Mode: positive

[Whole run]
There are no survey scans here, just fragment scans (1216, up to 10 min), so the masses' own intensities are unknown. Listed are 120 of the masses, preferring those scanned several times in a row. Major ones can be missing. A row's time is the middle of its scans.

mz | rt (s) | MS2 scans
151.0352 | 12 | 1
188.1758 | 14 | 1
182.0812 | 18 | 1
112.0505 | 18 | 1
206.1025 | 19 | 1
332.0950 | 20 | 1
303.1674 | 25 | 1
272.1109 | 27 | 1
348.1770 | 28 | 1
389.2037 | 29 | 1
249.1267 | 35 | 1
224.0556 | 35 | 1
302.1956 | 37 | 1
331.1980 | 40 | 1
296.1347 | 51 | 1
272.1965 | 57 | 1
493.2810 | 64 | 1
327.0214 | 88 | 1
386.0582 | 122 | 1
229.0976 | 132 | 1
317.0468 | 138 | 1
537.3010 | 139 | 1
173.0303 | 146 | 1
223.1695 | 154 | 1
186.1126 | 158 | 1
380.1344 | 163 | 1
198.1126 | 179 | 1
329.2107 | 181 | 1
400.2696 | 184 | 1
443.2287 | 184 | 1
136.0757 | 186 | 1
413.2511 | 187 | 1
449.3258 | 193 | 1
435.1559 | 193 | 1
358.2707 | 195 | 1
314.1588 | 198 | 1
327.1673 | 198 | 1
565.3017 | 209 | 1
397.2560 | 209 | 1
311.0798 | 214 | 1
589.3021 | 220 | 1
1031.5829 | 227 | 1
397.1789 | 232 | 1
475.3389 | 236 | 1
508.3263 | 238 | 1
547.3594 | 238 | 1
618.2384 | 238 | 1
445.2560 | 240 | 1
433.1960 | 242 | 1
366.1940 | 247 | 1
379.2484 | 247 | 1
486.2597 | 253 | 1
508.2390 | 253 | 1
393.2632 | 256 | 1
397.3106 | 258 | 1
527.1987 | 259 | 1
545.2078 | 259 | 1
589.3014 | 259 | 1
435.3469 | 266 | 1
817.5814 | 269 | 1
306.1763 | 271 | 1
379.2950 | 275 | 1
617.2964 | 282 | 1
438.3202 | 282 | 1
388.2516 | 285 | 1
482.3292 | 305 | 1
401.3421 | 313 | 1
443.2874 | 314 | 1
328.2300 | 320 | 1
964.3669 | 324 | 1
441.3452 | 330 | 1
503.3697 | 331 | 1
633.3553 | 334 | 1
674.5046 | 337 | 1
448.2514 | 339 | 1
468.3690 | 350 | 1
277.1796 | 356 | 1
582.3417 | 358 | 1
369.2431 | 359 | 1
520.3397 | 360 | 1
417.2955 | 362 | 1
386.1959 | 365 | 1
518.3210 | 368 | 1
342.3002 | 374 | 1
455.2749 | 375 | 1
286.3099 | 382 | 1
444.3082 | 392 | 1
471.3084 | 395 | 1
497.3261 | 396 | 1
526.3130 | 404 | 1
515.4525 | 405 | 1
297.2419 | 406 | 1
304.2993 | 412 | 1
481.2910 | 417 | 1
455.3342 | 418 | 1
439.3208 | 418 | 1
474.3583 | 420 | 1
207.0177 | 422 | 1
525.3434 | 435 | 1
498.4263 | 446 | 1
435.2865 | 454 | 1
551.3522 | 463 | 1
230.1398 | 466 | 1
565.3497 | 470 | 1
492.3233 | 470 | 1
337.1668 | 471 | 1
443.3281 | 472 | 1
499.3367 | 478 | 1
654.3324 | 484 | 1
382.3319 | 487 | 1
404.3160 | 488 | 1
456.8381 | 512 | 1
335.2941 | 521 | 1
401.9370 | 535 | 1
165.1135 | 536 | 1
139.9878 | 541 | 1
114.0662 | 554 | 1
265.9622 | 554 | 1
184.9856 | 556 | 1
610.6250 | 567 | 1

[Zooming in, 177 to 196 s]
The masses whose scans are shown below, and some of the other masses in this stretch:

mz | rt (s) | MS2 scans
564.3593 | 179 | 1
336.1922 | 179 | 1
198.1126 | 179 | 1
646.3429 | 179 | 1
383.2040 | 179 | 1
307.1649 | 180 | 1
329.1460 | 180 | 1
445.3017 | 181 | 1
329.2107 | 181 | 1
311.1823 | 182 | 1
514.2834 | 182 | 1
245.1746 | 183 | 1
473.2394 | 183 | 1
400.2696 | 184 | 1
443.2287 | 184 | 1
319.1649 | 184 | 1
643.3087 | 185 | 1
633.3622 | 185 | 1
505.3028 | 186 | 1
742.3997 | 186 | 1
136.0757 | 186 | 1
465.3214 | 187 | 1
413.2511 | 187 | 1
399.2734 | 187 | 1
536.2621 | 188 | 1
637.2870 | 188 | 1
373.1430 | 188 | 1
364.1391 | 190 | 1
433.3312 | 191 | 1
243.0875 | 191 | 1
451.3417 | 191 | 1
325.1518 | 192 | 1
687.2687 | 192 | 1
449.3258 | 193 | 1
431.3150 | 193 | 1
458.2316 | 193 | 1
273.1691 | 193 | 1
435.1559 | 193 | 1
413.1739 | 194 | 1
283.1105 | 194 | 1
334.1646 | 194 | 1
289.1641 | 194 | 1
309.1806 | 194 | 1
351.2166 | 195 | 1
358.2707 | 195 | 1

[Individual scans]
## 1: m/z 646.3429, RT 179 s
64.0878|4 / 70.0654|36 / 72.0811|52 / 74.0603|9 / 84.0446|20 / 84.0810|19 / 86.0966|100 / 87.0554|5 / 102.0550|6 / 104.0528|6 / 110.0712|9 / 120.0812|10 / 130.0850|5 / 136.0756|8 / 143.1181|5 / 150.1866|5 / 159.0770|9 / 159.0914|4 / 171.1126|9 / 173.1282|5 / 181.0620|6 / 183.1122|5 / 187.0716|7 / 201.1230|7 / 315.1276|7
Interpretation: Low-mass fragments fit 143.1181 C7H15N2O+, 120.0812 C8H10N+, 110.0712 C5H8N3+, 102.0550 C4H8NO2+, 86.0966 C5H12N+, 84.0810 C5H10N+, 84.0446 C4H6NO+, 74.0603 C3H8NO+, 72.0811 C4H10N+, 70.0654 C4H8N+. Formula: undetermined. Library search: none.

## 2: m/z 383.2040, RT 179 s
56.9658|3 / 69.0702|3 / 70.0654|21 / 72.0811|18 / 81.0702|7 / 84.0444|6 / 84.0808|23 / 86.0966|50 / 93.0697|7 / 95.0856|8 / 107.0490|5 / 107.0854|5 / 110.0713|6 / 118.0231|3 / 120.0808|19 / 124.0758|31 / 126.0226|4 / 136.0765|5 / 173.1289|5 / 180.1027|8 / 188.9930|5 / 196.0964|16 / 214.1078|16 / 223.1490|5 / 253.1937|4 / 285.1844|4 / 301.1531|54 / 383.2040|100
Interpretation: Low-mass fragments fit 136.0765 C8H10NO+, 124.0758 C7H10NO+, 120.0808 C8H10N+, 110.0713 C5H8N3+, 107.0854 C8H11+, 95.0856 C7H11+, 93.0697 C7H9+, 86.0966 C5H12N+, 84.0808 C5H10N+, 84.0444 C4H6NO+, 81.0702 C6H9+, 72.0811 C4H10N+, 70.0654 C4H8N+, 69.0702 C5H9+. Candidate ion formulas, none certain: C16H27N6O5+ 0.11. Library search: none.

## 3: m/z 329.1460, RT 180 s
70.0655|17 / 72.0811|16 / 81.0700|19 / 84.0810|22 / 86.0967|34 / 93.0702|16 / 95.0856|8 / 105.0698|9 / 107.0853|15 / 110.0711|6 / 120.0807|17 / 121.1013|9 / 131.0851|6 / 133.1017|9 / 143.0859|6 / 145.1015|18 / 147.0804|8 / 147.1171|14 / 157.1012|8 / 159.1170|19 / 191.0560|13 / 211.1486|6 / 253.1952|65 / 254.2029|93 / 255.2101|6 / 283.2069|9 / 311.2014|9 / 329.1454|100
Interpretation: Low-mass fragments fit 159.1170 C12H15+, 157.1012 C12H13+, 147.1171 C11H15+, 145.1015 C11H13+, 143.0859 C11H11+, 133.1017 C10H13+, 131.0851 C10H11+, 121.1013 C9H13+, 120.0807 C8H10N+, 110.0711 C5H8N3+, 107.0853 C8H11+, 105.0698 C8H9+, 95.0856 C7H11+, 93.0702 C7H9+, 86.0967 C5H12N+, 84.0810 C5H10N+, 81.0700 C6H9+, 72.0811 C4H10N+, 70.0655 C4H8N+. Formula: undetermined. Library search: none.

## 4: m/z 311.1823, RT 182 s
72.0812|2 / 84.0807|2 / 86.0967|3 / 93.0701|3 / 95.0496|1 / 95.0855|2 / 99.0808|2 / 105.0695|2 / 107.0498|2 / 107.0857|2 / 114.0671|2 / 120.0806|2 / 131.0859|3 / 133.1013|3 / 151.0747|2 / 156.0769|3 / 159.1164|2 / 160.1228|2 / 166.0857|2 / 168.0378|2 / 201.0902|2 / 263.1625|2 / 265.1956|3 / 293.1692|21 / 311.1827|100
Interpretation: Low-mass fragments fit 159.1164 C12H15+, 156.0769 C6H10N3O2+, 133.1013 C10H13+, 131.0859 C10H11+, 120.0806 C8H10N+, 107.0857 C8H11+, 107.0498 C7H7O+, 105.0695 C8H9+, 99.0808 C6H11O+, 95.0855 C7H11+, 95.0496 C6H7O+, 93.0701 C7H9+, 86.0967 C5H12N+, 84.0807 C5H10N+, 72.0812 C4H10N+. Formula: undetermined. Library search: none.

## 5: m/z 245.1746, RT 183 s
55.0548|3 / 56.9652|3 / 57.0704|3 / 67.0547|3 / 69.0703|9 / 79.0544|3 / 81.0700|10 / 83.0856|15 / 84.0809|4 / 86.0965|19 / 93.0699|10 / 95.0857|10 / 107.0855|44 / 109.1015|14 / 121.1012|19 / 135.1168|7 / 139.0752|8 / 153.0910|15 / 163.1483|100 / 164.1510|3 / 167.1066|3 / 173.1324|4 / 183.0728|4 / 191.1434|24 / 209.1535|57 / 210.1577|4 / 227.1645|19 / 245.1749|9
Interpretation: Neutral losses: H2O to 227.1645, 2 H2O to 209.1535, 3 H2O to 191.1434. Low-mass fragments fit 109.1015 C8H13+, 95.0857 C7H11+, 86.0965 C5H12N+, 83.0856 C6H11+, 81.0700 C6H9+, 69.0703 C5H9+. Formula: undetermined. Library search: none.

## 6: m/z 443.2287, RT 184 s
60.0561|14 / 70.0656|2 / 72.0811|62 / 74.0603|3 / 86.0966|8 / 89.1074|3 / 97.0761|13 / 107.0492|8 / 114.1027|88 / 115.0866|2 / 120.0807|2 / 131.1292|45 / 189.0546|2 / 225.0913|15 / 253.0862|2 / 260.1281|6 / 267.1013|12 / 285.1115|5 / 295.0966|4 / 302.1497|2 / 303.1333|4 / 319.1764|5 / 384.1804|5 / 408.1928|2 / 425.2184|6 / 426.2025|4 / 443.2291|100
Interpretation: C23H31N4O5+; most likely C23H30N4O5 as [M+H]+. No structure assigned. Estimated probability 0.99.
Peak formulas, by exact mass:
- 72.0811 C4H10N+
- 86.0966 C5H12N+
- 97.0761 C5H9N2+
- 107.0492 C7H7O+
- 114.1027 C5H12N3+
- 131.1292 C5H15N4+
- 225.0913 C15H13O2+
- 260.1281 C15H18NO3+
- 267.1013 C17H15O3+
- 285.1115 C17H17O4+
- 295.0966 C18H15O4+
- 303.1333 C16H19N2O4+
- 319.1764 C16H23N4O3+
- 384.1804 C22H26NO5+
- 425.2184 C23H29N4O4+
- 426.2025 C23H28N3O5+
- 443.2291 precursor

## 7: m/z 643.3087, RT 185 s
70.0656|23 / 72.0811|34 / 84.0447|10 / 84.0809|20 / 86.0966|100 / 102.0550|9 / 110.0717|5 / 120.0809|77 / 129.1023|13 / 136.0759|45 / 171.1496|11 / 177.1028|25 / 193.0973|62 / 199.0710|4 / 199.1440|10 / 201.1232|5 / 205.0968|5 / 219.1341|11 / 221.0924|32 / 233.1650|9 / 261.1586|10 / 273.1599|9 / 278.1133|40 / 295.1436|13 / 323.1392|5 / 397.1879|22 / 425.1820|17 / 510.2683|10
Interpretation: C31H43N6O9+; most likely C31H42N6O9 as [M+H]+. No structure assigned. Estimated probability 0.97.
Peak formulas, by exact mass:
- 70.0656 C4H8N+
- 72.0811 C4H10N+
- 84.0447 C4H6NO+
- 84.0809 C5H10N+
- 86.0966 C5H12N+
- 102.0550 C4H8NO2+
- 110.0717 C5H8N3+
- 120.0809 C8H10N+
- 129.1023 C6H13N2O+
- 136.0759 C8H10NO+
- 171.1496 C9H19N2O+
- 177.1028 C10H13N2O+
- 193.0973 C10H13N2O2+
- 199.0710 C8H11N2O4+
- 199.1440 C10H19N2O2+
- 201.1232 C9H17N2O3+
- 205.0968 C11H13N2O2+
- 219.1341 C9H19N2O4+
- 221.0924 C11H13N2O3+
- 233.1650 C14H21N2O+
- 261.1586 C13H19N5O+•
- 273.1599 C16H21N2O2+
- 278.1133 C13H16N3O4+
- 295.1436 C18H19N2O2+
- 323.1392 C19H19N2O3+

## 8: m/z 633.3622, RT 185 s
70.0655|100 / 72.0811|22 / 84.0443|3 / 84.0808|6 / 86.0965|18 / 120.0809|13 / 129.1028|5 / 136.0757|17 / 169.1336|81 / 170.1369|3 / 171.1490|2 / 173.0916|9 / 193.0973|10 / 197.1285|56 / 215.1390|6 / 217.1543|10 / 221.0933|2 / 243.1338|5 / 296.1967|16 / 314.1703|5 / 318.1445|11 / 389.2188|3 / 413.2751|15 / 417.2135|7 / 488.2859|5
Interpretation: C31H49N6O8+; most likely C31H48N6O8 as [M+H]+. No structure assigned. Estimated probability 0.94.
Peak formulas, by exact mass:
- 70.0655 C4H8N+
- 72.0811 C4H10N+
- 84.0808 C5H10N+
- 86.0965 C5H12N+
- 120.0809 C8H10N+
- 129.1028 C6H13N2O+
- 136.0757 C8H10NO+
- 169.1336 C9H17N2O+
- 173.0916 C7H13N2O3+
- 193.0973 C10H13N2O2+
- 197.1285 C10H17N2O2+
- 215.1390 C10H19N2O3+
- 217.1543 C10H21N2O3+
- 243.1338 C11H19N2O4+
- 296.1967 C15H26N3O3+
- 314.1703 C14H24N3O5+
- 318.1445 C16H20N3O4+
- 413.2751 C20H37N4O5+
- 417.2135 C21H29N4O5+
- 488.2859 C25H38N5O5+
Ranked candidates for C31H48N6O8 [M+H]+:
- CC(C)C(NC(=O)C(NC(=O)C(NC(=O)C1CCCN1C(=O)C(Cc1ccc(O)cc1)NC(=O)CN)C(C)C)C(C)C)C(=O)O (in silico) 0.22
- none of these 0.78

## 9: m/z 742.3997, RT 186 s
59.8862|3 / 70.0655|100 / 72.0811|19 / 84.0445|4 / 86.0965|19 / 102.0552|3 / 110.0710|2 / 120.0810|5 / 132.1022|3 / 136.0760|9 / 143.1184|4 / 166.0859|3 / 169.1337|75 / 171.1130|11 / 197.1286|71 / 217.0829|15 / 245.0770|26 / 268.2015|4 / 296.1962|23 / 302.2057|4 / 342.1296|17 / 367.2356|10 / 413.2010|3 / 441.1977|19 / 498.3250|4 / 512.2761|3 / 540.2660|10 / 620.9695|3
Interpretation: C33H56N7O12+; most likely C33H55N7O12 as [M+H]+. No structure assigned. Estimated probability 0.99.
Peak formulas, by exact mass:
- 70.0655 C4H8N+
- 72.0811 C4H10N+
- 84.0445 C4H6NO+
- 86.0965 C5H12N+
- 120.0810 C8H10N+
- 136.0760 C8H10NO+
- 143.1184 C7H15N2O+
- 169.1337 C9H17N2O+
- 171.1130 C8H15N2O2+
- 197.1286 C10H17N2O2+
- 245.0770 C9H13N2O6+
- 296.1962 C15H26N3O3+
- 540.2660 C24H38N5O9+

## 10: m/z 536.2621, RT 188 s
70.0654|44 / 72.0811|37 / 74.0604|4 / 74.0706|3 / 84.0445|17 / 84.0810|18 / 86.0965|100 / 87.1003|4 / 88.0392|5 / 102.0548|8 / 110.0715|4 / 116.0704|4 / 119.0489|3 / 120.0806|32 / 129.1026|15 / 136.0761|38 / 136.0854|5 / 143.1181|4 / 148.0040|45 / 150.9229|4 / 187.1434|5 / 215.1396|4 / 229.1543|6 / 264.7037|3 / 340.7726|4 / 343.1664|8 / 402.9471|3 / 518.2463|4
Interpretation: Low-mass fragments fit 136.0761 C8H10NO+, 129.1026 C6H13N2O+, 120.0806 C8H10N+, 102.0548 C4H8NO2+, 88.0392 C3H6NO2+, 86.0965 C5H12N+, 84.0810 C5H10N+, 84.0445 C4H6NO+, 72.0811 C4H10N+, 70.0654 C4H8N+. Formula: undetermined. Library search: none.

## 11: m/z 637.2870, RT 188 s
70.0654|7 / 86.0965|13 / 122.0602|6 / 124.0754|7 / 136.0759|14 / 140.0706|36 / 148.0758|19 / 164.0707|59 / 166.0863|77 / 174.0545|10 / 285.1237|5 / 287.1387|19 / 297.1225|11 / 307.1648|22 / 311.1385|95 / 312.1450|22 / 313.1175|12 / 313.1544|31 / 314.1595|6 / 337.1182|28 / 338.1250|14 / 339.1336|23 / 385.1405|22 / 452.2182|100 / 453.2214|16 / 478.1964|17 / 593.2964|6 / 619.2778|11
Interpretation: C33H41N4O9+; most likely C33H40N4O9 as [M+H]+. No structure assigned. Estimated probability 0.91.
Peak formulas, by exact mass:
- 70.0654 C4H8N+
- 86.0965 C5H12N+
- 122.0602 C7H8NO+
- 124.0754 C7H10NO+
- 136.0759 C8H10NO+
- 140.0706 C7H10NO2+
- 148.0758 C9H10NO+
- 164.0707 C9H10NO2+
- 166.0863 C9H12NO2+
- 174.0545 C10H8NO2+
- 285.1237 C16H17N2O3+
- 287.1387 C16H19N2O3+
- 297.1225 C17H17N2O3+
- 307.1648 C16H23N2O4+
- 311.1385 C18H19N2O3+
- 312.1450 C15H22NO6+
- 313.1175 C17H17N2O4+
- 313.1544 C18H21N2O3+
- 337.1182 C19H17N2O4+
- 338.1250 C16H20NO7+
- 339.1336 C19H19N2O4+
- 385.1405 C20H21N2O6+
- 452.2182 C25H30N3O5+
- 478.1964 C26H28N3O6+
- 593.2964 C32H41N4O7+
- 619.2778 C33H39N4O8+
Ranked candidates for C33H40N4O9 [M+H]+:
- CC1=C(CCC(=O)O)C(=Cc2[nH]c(CC3NC(=O)C(C(O)CO)=C3C)c(C)c2CCC(=O)O)N=C1C=C1NC(=O)C(C)=C1CCO (in silico) 0.06
- Cc1c(C=O)[nH]c(Cc2[nH]c3c(c2C)C(=O)C(C(=O)O)C3c2[nH]c(CC3NC(=O)C(CO)C3C)c(C)c2CCC(=O)O)c1CCO (in silico) 0.05
- none of these 0.89

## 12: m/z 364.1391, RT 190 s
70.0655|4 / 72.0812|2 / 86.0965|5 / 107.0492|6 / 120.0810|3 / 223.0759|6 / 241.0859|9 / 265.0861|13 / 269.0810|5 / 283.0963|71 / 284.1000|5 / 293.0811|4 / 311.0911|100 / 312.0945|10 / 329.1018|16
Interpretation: C18H22NO7+; most likely C18H18O7 as [M+NH4]+. No structure assigned. Estimated probability 0.99.
Peak formulas, by exact mass:
- 107.0492 C7H7O+
- 223.0759 C15H11O2+
- 241.0859 C15H13O3+
- 265.0861 C17H13O3+
- 269.0810 C16H13O4+
- 283.0963 C17H15O4+
- 311.0911 C18H15O5+
- 329.1018 C18H17O6+

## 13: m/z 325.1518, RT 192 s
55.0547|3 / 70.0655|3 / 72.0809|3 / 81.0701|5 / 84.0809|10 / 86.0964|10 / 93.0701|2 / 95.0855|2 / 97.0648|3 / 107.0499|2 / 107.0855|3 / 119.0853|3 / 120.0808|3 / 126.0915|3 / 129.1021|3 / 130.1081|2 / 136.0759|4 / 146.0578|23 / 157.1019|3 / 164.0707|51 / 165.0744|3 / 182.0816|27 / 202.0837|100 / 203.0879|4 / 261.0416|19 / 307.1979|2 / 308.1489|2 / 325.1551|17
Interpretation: Ion formula C17H22N2NaO3+; adduct and structure open. Another ion of the same compound would help confirm this. Estimated probability 0.95.
Peak formulas, by exact mass:
- 81.0701 C6H9+
- 84.0809 C5H10N+
- 86.0964 C5H12N+
- 146.0578 C7H9NNaO+
- 164.0707 C9H10NO2+
- 182.0816 C9H12NO3+
- 202.0837 C10H13NNaO2+
- 325.1551 precursor

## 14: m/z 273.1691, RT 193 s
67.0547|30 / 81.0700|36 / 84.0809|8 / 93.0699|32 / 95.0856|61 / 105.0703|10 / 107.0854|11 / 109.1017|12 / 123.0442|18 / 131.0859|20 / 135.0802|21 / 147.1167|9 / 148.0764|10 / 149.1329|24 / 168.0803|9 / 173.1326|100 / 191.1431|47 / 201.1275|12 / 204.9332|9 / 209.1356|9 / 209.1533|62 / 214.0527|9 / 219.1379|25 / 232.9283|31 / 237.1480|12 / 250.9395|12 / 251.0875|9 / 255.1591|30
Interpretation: C14H25O5+; most likely C14H24O5 as [M+H]+. No structure assigned. Estimated probability 0.95.
Peak formulas, by exact mass:
- 67.0547 C5H7+
- 81.0700 C6H9+
- 93.0699 C7H9+
- 95.0856 C7H11+
- 105.0703 C8H9+
- 107.0854 C8H11+
- 109.1017 C8H13+
- 123.0442 C7H7O2+
- 131.0859 C10H11+
- 135.0802 C9H11O+
- 147.1167 C11H15+
- 149.1329 C11H17+
- 173.1326 C13H17+
- 191.1431 C13H19O+
- 201.1275 C14H17O+
- 209.1533 C13H21O2+
- 219.1379 C14H19O2+
- 237.1480 C14H21O3+
- 255.1591 C14H23O4+

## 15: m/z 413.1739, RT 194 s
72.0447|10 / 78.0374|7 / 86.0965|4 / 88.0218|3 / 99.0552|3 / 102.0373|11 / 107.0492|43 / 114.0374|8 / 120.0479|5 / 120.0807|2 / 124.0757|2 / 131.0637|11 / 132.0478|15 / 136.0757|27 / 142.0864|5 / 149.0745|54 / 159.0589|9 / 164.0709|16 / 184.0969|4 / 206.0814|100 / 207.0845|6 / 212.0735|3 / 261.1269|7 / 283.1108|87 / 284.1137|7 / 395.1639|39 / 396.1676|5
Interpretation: C19H29N2O6S+; most likely C19H28N2O6S as [M+H]+. No structure assigned. Estimated probability 0.99.
Peak formulas, by exact mass:
- 72.0447 C3H6NO+
- 78.0374 C2H8NS+
- 102.0373 C4H8NS+
- 107.0492 C7H7O+
- 114.0374 C5H8NS+
- 120.0479 C4H10NOS+
- 131.0637 C5H11N2S+
- 132.0478 C5H10NOS+
- 136.0757 C8H10NO+
- 142.0864 C7H12NO2+
- 149.0745 C5H13N2OS+
- 159.0589 C6H11N2OS+
- 164.0709 C9H10NO2+
- 184.0969 C9H14NO3+
- 206.0814 C11H12NO3+
- 261.1269 C11H21N2O3S+
- 283.1108 C13H19N2O3S+
- 395.1639 C19H27N2O5S+
Ranked candidates for C19H28N2O6S [M+H]+:
- CC(C)(CO)C(O)C(=O)NCCC(=O)NCCSC(=O)Cc1ccc(O)cc1 (in silico) 0.18
- none of these 0.82

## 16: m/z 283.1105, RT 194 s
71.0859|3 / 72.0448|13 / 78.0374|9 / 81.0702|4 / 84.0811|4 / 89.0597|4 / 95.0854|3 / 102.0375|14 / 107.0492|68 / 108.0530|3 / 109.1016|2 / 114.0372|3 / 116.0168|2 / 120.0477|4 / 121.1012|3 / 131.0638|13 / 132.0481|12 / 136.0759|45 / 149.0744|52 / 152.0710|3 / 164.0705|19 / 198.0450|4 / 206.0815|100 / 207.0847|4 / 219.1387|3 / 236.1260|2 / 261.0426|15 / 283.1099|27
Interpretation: C13H19N2O3S+; most likely C13H18N2O3S as [M+H]+. No structure assigned. Estimated probability 0.98.
Peak formulas, by exact mass:
- 72.0448 C3H6NO+
- 78.0374 C2H8NS+
- 102.0375 C4H8NS+
- 107.0492 C7H7O+
- 120.0477 C4H10NOS+
- 131.0638 C5H11N2S+
- 132.0481 C5H10NOS+
- 136.0759 C8H10NO+
- 149.0744 C5H13N2OS+
- 164.0705 C9H10NO2+
- 206.0815 C11H12NO3+
- 283.1099 precursor
Ranked candidates for C13H18N2O3S [M+H]+:
- O=C(CCN=C(O)Cc1ccc(O)cc1)NCCS (in silico) 0.12
- none of these 0.88

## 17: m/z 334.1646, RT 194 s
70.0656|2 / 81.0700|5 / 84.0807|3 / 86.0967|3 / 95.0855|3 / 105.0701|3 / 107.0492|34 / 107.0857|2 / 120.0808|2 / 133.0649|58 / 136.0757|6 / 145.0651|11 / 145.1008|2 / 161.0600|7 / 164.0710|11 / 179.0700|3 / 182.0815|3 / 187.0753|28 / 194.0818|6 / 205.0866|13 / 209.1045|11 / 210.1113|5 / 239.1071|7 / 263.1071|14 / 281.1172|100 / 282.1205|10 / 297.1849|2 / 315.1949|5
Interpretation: C18H24NO5+; most likely C18H20O5 as [M+NH4]+. No structure assigned. Estimated probability 0.97.
Peak formulas, by exact mass:
- 81.0700 C6H9+
- 107.0492 C7H7O+
- 133.0649 C9H9O+
- 145.0651 C10H9O+
- 161.0600 C10H9O2+
- 164.0710 C9H10NO2+
- 187.0753 C12H11O2+
- 194.0818 C10H12NO3+
- 205.0866 C12H13O3+
- 209.1045 C11H15NO3+•
- 239.1071 C16H15O2+
- 263.1071 C18H15O2+
- 281.1172 C18H17O3+

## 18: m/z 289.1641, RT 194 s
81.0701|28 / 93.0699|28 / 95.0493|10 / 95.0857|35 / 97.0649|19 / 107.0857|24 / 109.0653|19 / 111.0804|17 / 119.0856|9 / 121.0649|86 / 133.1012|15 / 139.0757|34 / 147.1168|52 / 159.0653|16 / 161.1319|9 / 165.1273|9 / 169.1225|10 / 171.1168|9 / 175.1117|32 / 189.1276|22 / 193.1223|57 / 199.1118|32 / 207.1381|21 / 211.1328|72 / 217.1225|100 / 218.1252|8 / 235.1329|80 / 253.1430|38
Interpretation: C14H25O6+; most likely C14H24O6 as [M+H]+. No structure assigned. Estimated probability 0.98.
Peak formulas, by exact mass:
- 81.0701 C6H9+
- 93.0699 C7H9+
- 95.0493 C6H7O+
- 95.0857 C7H11+
- 97.0649 C6H9O+
- 107.0857 C8H11+
- 109.0653 C7H9O+
- 111.0804 C7H11O+
- 119.0856 C9H11+
- 121.0649 C8H9O+
- 133.1012 C10H13+
- 139.0757 C8H11O2+
- 147.1168 C11H15+
- 159.0653 C7H11O4+
- 161.1319 C12H17+
- 165.1273 C11H17O+
- 169.1225 C10H17O2+
- 171.1168 C13H15+
- 175.1117 C12H15O+
- 189.1276 C13H17O+
- 193.1223 C12H17O2+
- 199.1118 C14H15O+
- 207.1381 C13H19O2+
- 211.1328 C12H19O3+
- 217.1225 C14H17O2+
- 235.1329 C14H19O3+
- 253.1430 C14H21O4+
Ranked candidates for C14H24O6 [M+H]+:
- 3,10-dihydroxy-4,9-dimethyldodec-6-enedioic acid, CC(CC=CCC(C)C(O)CC(=O)O)C(O)CC(=O)O 0.30
- none of these 0.70

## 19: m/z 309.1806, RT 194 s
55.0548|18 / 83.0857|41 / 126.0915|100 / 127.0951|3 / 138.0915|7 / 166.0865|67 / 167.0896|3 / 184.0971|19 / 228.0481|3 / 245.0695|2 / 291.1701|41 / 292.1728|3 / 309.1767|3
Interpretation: Tentative composition C16H25N2O4+. Another ion of the same compound would help confirm this. Estimated probability 0.51.
Peak formulas, by exact mass:
- 55.0548 C4H7+
- 83.0857 C6H11+
- 126.0915 C7H12NO+
- 138.0915 C8H12NO+
- 166.0865 C9H12NO2+
- 184.0971 C9H14NO3+
- 291.1701 C16H23N2O3+

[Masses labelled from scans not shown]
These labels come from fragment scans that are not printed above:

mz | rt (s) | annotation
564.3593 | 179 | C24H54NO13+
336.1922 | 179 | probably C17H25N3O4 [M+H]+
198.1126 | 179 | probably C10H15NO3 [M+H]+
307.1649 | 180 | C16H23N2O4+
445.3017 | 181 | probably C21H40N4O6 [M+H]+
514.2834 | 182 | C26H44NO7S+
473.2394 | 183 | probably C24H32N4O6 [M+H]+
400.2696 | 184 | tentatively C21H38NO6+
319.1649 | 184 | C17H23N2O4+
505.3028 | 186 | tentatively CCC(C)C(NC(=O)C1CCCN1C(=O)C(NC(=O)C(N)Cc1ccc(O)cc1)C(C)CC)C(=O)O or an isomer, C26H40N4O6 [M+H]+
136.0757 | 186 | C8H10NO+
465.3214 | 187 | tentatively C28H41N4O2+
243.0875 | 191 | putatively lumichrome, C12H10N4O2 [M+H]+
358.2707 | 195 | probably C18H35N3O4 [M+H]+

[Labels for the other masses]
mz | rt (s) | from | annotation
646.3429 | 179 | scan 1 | no label
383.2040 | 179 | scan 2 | no label
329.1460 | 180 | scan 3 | no label
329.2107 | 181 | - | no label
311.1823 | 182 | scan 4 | no label
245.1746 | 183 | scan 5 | no label
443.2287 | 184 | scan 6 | probably C23H30N4O5 [M+H]+
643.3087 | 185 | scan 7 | probably C31H42N6O9 [M+H]+
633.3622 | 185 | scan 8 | probably C31H48N6O8 [M+H]+
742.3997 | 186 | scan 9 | probably C33H55N7O12 [M+H]+
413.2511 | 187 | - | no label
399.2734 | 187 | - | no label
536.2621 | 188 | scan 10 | no label
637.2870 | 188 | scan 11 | probably C33H40N4O9 [M+H]+
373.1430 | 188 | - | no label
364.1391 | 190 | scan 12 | probably C18H18O7 [M+NH4]+
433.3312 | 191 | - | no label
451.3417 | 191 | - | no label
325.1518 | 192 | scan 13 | probably C17H22N2NaO3+
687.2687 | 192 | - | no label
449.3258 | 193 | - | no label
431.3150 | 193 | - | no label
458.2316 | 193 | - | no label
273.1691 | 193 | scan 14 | probably C14H24O5 [M+H]+
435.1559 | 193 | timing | probably [M+Na]+ of the molecule that gives 413.1739 (C19H28N2O6S)
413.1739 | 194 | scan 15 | probably C19H28N2O6S [M+H]+
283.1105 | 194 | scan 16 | probably C13H18N2O3S [M+H]+
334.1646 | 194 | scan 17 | probably C18H20O5 [M+NH4]+
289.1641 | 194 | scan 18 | probably C14H24O6 [M+H]+
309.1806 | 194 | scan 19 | tentatively C16H25N2O4+
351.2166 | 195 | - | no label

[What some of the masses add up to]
- At 194 s, 2 masses probably come from one molecule, C19H28N2O6S: 413.1739 [M+H]+ and 435.1559 [M+Na]+.